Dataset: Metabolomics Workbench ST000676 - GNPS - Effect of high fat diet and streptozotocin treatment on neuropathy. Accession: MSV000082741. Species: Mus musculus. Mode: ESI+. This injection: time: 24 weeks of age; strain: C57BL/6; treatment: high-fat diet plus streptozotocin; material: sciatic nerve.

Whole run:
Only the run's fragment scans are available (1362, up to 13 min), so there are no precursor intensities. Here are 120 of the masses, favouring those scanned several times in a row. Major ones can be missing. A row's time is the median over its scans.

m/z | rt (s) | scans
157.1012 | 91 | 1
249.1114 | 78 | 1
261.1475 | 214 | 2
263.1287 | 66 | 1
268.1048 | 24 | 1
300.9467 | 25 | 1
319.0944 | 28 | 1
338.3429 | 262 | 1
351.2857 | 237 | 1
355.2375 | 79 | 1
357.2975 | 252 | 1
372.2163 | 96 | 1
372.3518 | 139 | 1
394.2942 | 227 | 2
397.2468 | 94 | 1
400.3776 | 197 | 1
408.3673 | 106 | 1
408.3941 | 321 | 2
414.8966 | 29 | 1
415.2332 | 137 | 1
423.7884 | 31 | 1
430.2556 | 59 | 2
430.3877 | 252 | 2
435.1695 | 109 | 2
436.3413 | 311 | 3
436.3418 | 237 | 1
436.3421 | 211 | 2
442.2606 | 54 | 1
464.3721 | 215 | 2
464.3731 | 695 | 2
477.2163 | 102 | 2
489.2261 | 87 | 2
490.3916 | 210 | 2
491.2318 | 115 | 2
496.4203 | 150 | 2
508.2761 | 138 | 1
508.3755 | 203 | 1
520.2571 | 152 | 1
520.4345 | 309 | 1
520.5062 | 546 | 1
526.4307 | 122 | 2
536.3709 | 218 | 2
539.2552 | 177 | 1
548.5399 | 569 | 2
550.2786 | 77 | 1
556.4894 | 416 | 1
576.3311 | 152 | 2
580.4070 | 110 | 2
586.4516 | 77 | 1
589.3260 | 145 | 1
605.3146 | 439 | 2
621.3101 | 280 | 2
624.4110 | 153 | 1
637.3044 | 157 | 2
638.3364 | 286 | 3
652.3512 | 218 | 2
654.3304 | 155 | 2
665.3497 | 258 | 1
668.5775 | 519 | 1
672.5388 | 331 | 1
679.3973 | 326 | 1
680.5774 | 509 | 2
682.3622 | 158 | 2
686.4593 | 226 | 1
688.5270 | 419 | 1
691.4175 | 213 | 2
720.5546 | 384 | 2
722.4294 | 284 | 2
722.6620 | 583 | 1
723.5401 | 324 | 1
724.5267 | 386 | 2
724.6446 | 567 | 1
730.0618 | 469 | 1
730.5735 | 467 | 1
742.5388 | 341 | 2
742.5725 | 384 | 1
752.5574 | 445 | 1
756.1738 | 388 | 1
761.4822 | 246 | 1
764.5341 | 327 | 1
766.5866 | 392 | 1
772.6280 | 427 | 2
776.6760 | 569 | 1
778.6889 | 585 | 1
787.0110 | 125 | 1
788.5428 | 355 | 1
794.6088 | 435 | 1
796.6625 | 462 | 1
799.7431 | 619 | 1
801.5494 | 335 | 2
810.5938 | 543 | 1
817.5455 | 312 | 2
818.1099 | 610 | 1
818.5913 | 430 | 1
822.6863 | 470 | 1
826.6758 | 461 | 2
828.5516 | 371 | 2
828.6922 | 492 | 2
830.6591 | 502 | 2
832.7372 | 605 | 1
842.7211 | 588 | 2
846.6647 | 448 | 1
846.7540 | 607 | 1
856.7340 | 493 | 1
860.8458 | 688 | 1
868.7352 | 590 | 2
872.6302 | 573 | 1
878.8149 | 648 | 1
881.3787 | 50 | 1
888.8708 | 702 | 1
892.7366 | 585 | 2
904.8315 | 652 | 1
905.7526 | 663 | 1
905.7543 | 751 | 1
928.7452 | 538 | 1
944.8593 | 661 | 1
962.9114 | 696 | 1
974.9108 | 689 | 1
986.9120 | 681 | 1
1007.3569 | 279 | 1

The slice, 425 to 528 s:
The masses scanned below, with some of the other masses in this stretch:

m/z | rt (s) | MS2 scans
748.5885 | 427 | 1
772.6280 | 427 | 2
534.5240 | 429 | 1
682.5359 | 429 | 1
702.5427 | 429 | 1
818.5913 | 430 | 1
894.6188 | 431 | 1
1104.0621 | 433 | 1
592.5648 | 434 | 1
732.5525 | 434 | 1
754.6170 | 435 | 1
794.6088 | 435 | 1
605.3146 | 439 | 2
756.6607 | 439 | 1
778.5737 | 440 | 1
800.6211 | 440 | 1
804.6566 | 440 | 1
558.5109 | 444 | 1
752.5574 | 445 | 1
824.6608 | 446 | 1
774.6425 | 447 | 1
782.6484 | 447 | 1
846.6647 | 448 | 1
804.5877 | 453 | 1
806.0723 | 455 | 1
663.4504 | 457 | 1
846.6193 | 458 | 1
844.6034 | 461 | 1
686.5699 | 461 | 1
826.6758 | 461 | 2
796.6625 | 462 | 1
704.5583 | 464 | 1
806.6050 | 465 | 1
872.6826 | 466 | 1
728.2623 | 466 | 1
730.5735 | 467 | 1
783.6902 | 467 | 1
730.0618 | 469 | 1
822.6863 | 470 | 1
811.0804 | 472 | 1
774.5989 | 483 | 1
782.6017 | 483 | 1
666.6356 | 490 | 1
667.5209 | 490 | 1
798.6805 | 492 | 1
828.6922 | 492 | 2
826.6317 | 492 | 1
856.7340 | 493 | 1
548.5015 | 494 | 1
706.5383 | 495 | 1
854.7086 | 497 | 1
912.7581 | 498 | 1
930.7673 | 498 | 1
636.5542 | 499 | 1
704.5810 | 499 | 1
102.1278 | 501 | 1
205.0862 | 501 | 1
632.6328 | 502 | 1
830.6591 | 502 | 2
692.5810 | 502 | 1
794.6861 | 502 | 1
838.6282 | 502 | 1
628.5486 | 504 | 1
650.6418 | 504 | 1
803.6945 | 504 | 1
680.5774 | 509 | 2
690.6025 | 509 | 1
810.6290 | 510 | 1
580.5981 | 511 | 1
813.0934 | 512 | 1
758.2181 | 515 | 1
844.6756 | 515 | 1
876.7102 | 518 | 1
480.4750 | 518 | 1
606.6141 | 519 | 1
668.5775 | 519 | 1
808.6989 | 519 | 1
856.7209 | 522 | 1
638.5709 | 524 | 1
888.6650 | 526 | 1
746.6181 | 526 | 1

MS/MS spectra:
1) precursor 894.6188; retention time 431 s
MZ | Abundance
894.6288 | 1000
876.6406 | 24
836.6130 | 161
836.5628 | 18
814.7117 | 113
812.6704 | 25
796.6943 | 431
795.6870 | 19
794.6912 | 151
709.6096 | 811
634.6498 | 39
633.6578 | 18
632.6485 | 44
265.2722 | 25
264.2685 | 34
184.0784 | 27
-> Fragments are those of a phosphatidylserine. Mass fits PS 44:5, C50H88NO10P, as [M+H]+.
Peaks:
- 894.6288 = C50H89NO10P+ precursor
- 836.6130 = C48H87NO8P+
- 634.6498 = C42H84NO2+
- 264.2685 = C18H34N+

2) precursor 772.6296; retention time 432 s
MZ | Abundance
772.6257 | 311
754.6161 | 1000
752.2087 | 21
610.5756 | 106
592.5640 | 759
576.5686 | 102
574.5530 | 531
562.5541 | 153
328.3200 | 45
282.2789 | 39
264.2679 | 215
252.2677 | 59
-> Composition C44H86NO9+; not identified further. Likely class: Fatty Acyls.
Peaks:
- 772.6257 = C44H86NO9+ precursor
- 754.6161 = C44H84NO8+
- 610.5756 = C38H76NO4+
- 592.5640 = C38H74NO3+
- 576.5686 = C38H74NO2+
- 574.5530 = C38H72NO2+
- 562.5541 = C37H72NO2+
- 328.3200 = C20H42NO2+
- 264.2679 = C18H34N+
- 252.2677 = C17H34N+

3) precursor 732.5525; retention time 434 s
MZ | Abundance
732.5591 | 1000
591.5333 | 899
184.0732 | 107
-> Formula only (level 4): ion C40H79NO8P+; adduct uncertain.
Peaks:
- 732.5591 = C40H79NO8P+ precursor
- 591.5333 = C38H71O4+
- 184.0732 = C5H15NO4P+

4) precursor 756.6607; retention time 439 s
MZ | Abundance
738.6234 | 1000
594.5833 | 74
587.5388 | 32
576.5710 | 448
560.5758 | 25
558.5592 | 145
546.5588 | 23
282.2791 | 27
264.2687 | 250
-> Ranked ion formulas (unconfirmed): C45H91NO5P+, score 0.30. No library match.

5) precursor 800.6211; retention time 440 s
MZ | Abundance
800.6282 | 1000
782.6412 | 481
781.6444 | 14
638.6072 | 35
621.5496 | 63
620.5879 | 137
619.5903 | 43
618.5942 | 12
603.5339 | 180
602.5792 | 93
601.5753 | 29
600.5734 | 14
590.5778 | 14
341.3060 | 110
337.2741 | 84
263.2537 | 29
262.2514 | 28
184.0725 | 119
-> Precursor ion composition C45H86NO10+; no structure assigned.
Peaks:
- 800.6282 = C45H86NO10+ precursor
- 638.6072 = C40H80NO4+
- 621.5496 = C42H71NO2+•
- 620.5879 = C44H76O+•
- 603.5339 = C39H71O4+
- 602.5792 = C44H74+•
- 601.5753 = C37H77O5+
- 337.2741 = C21H37O3+
- 262.2514 = C18H32N+

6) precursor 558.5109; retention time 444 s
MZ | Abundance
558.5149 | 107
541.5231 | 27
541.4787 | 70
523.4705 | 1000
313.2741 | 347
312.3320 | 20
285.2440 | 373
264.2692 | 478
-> Composition C33H68NO5+; not identified further.
Peaks:
- 541.4787 = C33H65O5+
- 523.4705 = C33H63O4+
- 313.2741 = C19H37O3+
- 285.2440 = C20H31N+•
- 264.2692 = C18H34N+

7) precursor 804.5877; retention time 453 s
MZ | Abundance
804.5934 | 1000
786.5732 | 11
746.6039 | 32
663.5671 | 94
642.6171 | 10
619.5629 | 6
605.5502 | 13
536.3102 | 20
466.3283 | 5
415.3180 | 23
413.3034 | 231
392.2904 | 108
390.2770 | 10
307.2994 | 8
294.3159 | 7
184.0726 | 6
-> Level 3: related to PE O-40:7, with +C2H4 (+28.0313 Da). That gives C47H82NO7P ([M+H]+). The scaffold is a hypothesis.
Peaks:
- 804.5934 = C47H83NO7P+ precursor
- 536.3102 = C29H47NO6P+
- 392.2904 = C20H43NO4P+
- 307.2994 = C21H39O+
- 294.3159 = C20H40N+
- 184.0726 = C5H15NO4P+

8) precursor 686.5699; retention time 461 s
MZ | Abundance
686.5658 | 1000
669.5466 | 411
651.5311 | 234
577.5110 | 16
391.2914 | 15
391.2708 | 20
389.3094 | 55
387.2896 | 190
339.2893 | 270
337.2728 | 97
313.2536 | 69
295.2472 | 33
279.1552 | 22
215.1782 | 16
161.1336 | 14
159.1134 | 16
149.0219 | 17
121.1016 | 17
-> DG 40:6, C43H72O5, [M+NH4]+; diacylglycerol by its class-specific fragments.
Peaks:
- 686.5658 = C43H76NO5+ precursor
- 669.5466 = C43H73O5+
- 651.5311 = C43H71O4+
- 387.2896 = C25H39O3+
- 339.2893 = C21H39O3+
- 337.2728 = C21H37O3+
- 121.1016 = C9H13+

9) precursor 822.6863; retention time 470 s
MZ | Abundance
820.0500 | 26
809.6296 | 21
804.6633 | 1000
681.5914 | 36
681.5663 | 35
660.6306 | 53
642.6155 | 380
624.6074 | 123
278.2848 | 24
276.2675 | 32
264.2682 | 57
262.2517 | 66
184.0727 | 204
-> Composition C49H92NO8+; not identified further.

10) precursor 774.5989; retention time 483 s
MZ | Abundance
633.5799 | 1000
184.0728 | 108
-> Composition C43H85NO8P+; not identified further.
Peaks:
- 633.5799 = C41H77O4+
- 184.0728 = C5H15NO4P+

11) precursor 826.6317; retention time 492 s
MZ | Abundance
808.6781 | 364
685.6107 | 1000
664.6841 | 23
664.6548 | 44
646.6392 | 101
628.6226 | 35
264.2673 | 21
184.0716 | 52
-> Composition C47H89NO8P+; not identified further. Likely class: Glycerophospholipids.
Peaks:
- 685.6107 = C45H81O4+

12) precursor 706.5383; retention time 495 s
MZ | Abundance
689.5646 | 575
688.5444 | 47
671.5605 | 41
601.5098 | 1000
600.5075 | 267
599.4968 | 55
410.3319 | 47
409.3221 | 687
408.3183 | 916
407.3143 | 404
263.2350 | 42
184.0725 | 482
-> Ion formula probably C38H77NO8P+.

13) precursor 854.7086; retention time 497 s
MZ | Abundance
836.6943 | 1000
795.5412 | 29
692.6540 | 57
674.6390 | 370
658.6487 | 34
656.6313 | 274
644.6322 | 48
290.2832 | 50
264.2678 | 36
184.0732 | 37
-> A weak lead: HexCer 44:2;O3, C50H95NO9, [M+H]+.
Peaks:
- 836.6943 = C50H94NO8+
- 692.6540 = C44H86NO4+
- 656.6313 = C44H82NO2+
- 644.6322 = C43H82NO2+
- 290.2832 = C20H36N+

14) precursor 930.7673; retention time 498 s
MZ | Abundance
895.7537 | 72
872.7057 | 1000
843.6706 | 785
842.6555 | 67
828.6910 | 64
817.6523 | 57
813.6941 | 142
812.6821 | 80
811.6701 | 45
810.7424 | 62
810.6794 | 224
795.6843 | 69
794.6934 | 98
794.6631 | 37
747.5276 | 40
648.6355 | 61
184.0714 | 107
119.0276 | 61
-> Ion formula probably C57H102NO8+. The selected precursor is its M+2 isotope peak.

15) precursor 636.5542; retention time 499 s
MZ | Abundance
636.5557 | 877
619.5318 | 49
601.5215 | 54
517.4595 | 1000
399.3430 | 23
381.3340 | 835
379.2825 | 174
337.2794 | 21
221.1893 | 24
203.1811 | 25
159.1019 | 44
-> Ion formula probably C39H74NO5+.
Peaks:
- 636.5557 = C39H74NO5+ precursor
- 517.4595 = C34H61O3+
- 381.3340 = C24H45O3+
- 379.2825 = C23H39O4+
- 159.1019 = C8H15O3+

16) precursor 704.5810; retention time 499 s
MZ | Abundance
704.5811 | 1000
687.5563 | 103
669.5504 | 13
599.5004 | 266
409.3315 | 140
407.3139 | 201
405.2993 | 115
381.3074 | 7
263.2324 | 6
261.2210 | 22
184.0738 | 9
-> Ion C43H78NO6+, likely [M+NH4]+ of C43H74O6; structure open.
Peaks:
- 704.5811 = C43H78NO6+ precursor
- 687.5563 = C43H75O6+
- 599.5004 = C39H67O4+
- 409.3315 = C25H45O4+
- 407.3139 = C25H43O4+
- 405.2993 = C25H41O4+
- 261.2210 = C18H29O+

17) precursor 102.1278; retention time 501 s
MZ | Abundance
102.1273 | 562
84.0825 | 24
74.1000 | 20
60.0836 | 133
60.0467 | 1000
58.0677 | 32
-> Ion formula probably C6H16N+.

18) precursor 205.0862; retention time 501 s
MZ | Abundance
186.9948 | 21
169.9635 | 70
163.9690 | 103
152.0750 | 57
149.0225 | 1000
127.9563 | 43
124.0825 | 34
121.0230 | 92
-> [M+H-H2O]+ of C12H14O4; probably Monobutyl phthalate, CCCCOC(=O)c1ccccc1C(=O)O or a near isomer.
Peaks:
- 149.0225 = C8H5O3+
Ranked candidates for C12H14O4 [M+H-H2O]+:
- Monobutyl phthalate, CCCCOC(=O)c1ccccc1C(=O)O 0.39
- something else 0.61

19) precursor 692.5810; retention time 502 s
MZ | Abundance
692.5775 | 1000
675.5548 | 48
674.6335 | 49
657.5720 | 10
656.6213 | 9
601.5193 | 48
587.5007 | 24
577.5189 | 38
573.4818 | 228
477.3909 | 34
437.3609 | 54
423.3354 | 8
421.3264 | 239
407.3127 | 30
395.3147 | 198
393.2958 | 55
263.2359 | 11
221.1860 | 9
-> triacylglycerol; TG 39:3; C42H74O6; [M+NH4]+.
Peaks:
- 692.5775 = C42H78NO6+ precursor
- 675.5548 = C42H75O6+
- 601.5193 = C39H69O4+
- 587.5007 = C38H67O4+
- 577.5189 = C37H69O4+
- 477.3909 = C30H53O4+
- 437.3609 = C27H49O4+
- 407.3127 = C25H43O4+
- 395.3147 = C24H43O4+
- 263.2359 = C18H31O+

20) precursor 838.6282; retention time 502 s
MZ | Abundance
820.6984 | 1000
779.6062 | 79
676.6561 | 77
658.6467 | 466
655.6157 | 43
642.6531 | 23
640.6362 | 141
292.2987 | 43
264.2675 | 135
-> Composition C48H89NO8P+; not identified further.

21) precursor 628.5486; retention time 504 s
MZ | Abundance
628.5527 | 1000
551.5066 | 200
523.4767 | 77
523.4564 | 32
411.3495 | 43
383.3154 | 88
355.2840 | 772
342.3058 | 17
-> Ion C37H74NO6+, likely [M+NH4]+ of C37H70O6; structure open. A better scan would help confirm this.
Peaks:
- 628.5527 = C37H74NO6+ precursor
- 383.3154 = C23H43O4+
- 355.2840 = C21H39O4+

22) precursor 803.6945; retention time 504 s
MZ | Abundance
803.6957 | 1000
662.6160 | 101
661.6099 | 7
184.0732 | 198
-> Likely the lipid SM 41:0;O2 (C46H95N2O6P, [M+H]+). A better scan would help confirm this.
Peaks:
- 803.6957 = C46H96N2O6P+ precursor
- 662.6160 = C39H85NO4P+
- 184.0732 = C5H15NO4P+

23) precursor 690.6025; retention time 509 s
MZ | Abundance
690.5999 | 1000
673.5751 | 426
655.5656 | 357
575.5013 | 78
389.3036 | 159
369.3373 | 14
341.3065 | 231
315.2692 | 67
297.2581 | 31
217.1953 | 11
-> Composition C43H80NO5+; not identified further.
Peaks:
- 690.5999 = C43H80NO5+ precursor
- 673.5751 = C43H77O5+
- 655.5656 = C43H75O4+
- 575.5013 = C37H67O4+
- 389.3036 = C25H41O3+
- 341.3065 = C24H39N+•
- 297.2581 = C22H33+

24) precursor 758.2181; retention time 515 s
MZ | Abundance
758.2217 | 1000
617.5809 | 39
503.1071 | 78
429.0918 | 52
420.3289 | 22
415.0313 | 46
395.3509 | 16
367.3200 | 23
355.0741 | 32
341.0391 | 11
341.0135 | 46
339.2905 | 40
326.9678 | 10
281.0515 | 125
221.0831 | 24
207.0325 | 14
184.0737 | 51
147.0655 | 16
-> Likely siloxane background ion.

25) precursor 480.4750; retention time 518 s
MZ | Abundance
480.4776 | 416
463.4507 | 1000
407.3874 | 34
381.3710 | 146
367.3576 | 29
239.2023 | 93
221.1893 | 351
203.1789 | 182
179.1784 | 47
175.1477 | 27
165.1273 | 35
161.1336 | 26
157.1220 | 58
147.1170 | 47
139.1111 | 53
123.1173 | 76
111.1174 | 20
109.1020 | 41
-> Ranked ion formulas (unconfirmed): C31H62NO2+, score 0.89. Under C31H62NO2+: assigned ions: 463.4507 C31H59O2+, 381.3710 C25H49O2+, 221.1893 C15H25O+, 203.1789 C15H23+, 179.1784 C13H23+, 157.1220 C9H17O2+, 147.1170 C11H15+, 139.1111 C9H15O+, 123.1173 C9H15+. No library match.

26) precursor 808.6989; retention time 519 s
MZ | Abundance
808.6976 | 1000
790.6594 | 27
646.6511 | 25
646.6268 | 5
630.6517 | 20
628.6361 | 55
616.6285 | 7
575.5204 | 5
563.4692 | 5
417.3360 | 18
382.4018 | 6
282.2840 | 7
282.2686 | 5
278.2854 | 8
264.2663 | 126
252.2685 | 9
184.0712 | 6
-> Ion formula probably C49H94NO7+. A better scan would help confirm this.

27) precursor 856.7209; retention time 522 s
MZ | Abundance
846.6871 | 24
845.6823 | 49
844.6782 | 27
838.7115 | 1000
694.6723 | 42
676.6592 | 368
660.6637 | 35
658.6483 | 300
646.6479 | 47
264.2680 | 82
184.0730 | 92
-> A weak lead: HexCer 44:1;O3, C50H97NO9, [M+H]+.
Peaks:
- 838.7115 = C50H96NO8+
- 694.6723 = C44H88NO4+
- 676.6592 = C44H86NO3+
- 658.6483 = C44H84NO2+
- 646.6479 = C43H84NO2+
- 264.2680 = C18H34N+

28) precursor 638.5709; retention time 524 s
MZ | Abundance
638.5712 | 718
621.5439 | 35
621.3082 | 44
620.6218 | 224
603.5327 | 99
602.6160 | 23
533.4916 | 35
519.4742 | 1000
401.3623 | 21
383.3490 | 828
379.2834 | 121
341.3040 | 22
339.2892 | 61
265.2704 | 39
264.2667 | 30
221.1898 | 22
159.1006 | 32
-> Ion C39H76NO5+, likely [M+NH4]+ of C39H72O5; structure open.
Peaks:
- 638.5712 = C39H76NO5+ precursor
- 603.5327 = C39H71O4+
- 519.4742 = C34H63O3+
- 383.3490 = C24H47O3+
- 339.2892 = C21H39O3+

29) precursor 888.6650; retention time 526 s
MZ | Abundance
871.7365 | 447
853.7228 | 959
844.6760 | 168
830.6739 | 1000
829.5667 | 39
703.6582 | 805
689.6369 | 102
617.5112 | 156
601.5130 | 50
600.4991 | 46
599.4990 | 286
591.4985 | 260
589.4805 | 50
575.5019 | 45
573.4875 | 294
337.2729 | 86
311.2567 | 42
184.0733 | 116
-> PS 43:1, C49H94NO10P, [M+H]+; phosphatidylserine by its class-specific fragments. Only the total of carbons and double bonds is known.
Peaks:
- 844.6760 = C48H95NO8P+
- 703.6582 = C46H87O4+
- 617.5112 = C39H69O5+
- 591.4985 = C37H67O5+
- 589.4805 = C37H65O5+
- 575.5019 = C37H67O4+
- 573.4875 = C37H65O4+
- 337.2729 = C21H37O3+
- 311.2567 = C19H35O3+

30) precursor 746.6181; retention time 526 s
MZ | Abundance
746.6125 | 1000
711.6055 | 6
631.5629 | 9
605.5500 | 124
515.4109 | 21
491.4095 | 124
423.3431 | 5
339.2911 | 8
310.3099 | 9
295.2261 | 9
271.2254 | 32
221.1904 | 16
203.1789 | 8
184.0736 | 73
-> Ranked ion formulas (unconfirmed): C46H85NO4P+, score 0.12. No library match.

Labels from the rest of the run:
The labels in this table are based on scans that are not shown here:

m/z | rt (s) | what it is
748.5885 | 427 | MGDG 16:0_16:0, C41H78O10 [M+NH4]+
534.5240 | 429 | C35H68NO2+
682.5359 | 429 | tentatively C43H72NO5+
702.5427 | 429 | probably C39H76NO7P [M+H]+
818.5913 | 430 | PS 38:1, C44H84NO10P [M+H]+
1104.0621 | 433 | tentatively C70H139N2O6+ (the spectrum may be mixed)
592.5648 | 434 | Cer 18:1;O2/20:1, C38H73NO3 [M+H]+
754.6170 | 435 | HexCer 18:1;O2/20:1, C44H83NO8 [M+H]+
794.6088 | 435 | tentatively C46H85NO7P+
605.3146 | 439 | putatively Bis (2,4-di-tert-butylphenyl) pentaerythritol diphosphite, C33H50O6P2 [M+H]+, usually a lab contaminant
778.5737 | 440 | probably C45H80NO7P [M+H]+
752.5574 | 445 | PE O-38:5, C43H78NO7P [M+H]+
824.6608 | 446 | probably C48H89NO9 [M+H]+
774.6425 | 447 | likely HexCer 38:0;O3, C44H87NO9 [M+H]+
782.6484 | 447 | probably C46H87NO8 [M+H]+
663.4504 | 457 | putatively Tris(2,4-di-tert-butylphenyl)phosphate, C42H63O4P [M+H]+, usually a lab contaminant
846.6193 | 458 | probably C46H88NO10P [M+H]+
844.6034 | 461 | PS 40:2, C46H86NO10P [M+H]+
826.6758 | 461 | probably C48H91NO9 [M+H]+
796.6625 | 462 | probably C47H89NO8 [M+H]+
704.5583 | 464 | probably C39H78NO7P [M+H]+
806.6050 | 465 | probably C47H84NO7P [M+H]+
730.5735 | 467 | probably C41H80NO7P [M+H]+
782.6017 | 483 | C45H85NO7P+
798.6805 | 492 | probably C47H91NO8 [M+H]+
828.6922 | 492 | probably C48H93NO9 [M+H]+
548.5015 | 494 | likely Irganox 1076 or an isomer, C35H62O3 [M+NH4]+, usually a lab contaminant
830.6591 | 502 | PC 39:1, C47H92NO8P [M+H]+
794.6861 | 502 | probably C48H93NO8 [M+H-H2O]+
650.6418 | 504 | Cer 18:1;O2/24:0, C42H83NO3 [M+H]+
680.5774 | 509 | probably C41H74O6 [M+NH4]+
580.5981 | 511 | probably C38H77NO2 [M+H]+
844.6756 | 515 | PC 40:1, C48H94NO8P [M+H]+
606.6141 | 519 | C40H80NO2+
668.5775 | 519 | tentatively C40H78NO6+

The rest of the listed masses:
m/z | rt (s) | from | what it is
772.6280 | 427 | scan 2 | C44H86NO9+
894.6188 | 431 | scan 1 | PS 44:5, C50H88NO10P [M+H]+
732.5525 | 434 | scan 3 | C40H79NO8P+
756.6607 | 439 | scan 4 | no label
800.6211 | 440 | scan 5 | C45H86NO10+
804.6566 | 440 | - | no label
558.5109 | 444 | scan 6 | C33H68NO5+
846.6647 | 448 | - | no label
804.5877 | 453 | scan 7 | probably C47H82NO7P [M+H]+
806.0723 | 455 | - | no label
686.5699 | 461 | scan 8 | DG 40:6, C43H72O5 [M+NH4]+
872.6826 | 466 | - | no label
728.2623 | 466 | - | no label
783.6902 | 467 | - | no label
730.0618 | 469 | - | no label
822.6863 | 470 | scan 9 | probably C49H92NO8+
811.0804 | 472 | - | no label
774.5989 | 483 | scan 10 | C43H85NO8P+
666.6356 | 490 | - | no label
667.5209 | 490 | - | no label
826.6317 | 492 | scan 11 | C47H89NO8P+
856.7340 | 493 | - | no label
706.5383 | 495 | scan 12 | tentatively C38H77NO8P+
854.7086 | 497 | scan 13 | tentatively HexCer 44:2;O3, C50H95NO9 [M+H]+
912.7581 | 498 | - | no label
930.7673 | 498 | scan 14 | perhaps an isotope peak of C57H102NO8+
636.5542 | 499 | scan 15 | tentatively C39H74NO5+
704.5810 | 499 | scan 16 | probably C43H74O6 [M+NH4]+
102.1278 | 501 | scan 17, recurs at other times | tentatively C6H16N+ (perhaps background, or a peak's tail)
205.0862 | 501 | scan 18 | likely Monobutyl phthalate or an isomer, C12H14O4 [M+H-H2O]+, usually a lab contaminant
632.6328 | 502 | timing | probably [M+H-H2O]+ of the molecule that gives 650.6418 (Cer 18:1;O2/24:0)
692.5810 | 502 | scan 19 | TG 39:3, C42H74O6 [M+NH4]+
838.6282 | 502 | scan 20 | probably C48H89NO8P+
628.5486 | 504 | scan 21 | probably C37H70O6 [M+NH4]+
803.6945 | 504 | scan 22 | likely SM 41:0;O2, C46H95N2O6P [M+H]+
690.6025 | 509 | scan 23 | C43H80NO5+
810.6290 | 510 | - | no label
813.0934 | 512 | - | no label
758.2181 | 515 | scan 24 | probably a siloxane background ion
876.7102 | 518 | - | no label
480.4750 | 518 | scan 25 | no label
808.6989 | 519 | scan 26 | tentatively C49H94NO7+
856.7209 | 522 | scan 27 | tentatively HexCer 44:1;O3, C50H97NO9 [M+H]+
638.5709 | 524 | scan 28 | probably C39H72O5 [M+NH4]+
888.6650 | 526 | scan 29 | PS 43:1, C49H94NO10P [M+H]+
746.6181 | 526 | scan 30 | no label

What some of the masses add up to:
- At 504 s, 2 masses probably come from one molecule, Cer 18:1;O2/24:0 (C42H83NO3): 650.6418 [M+H]+ and 632.6328 [M+H-H2O]+.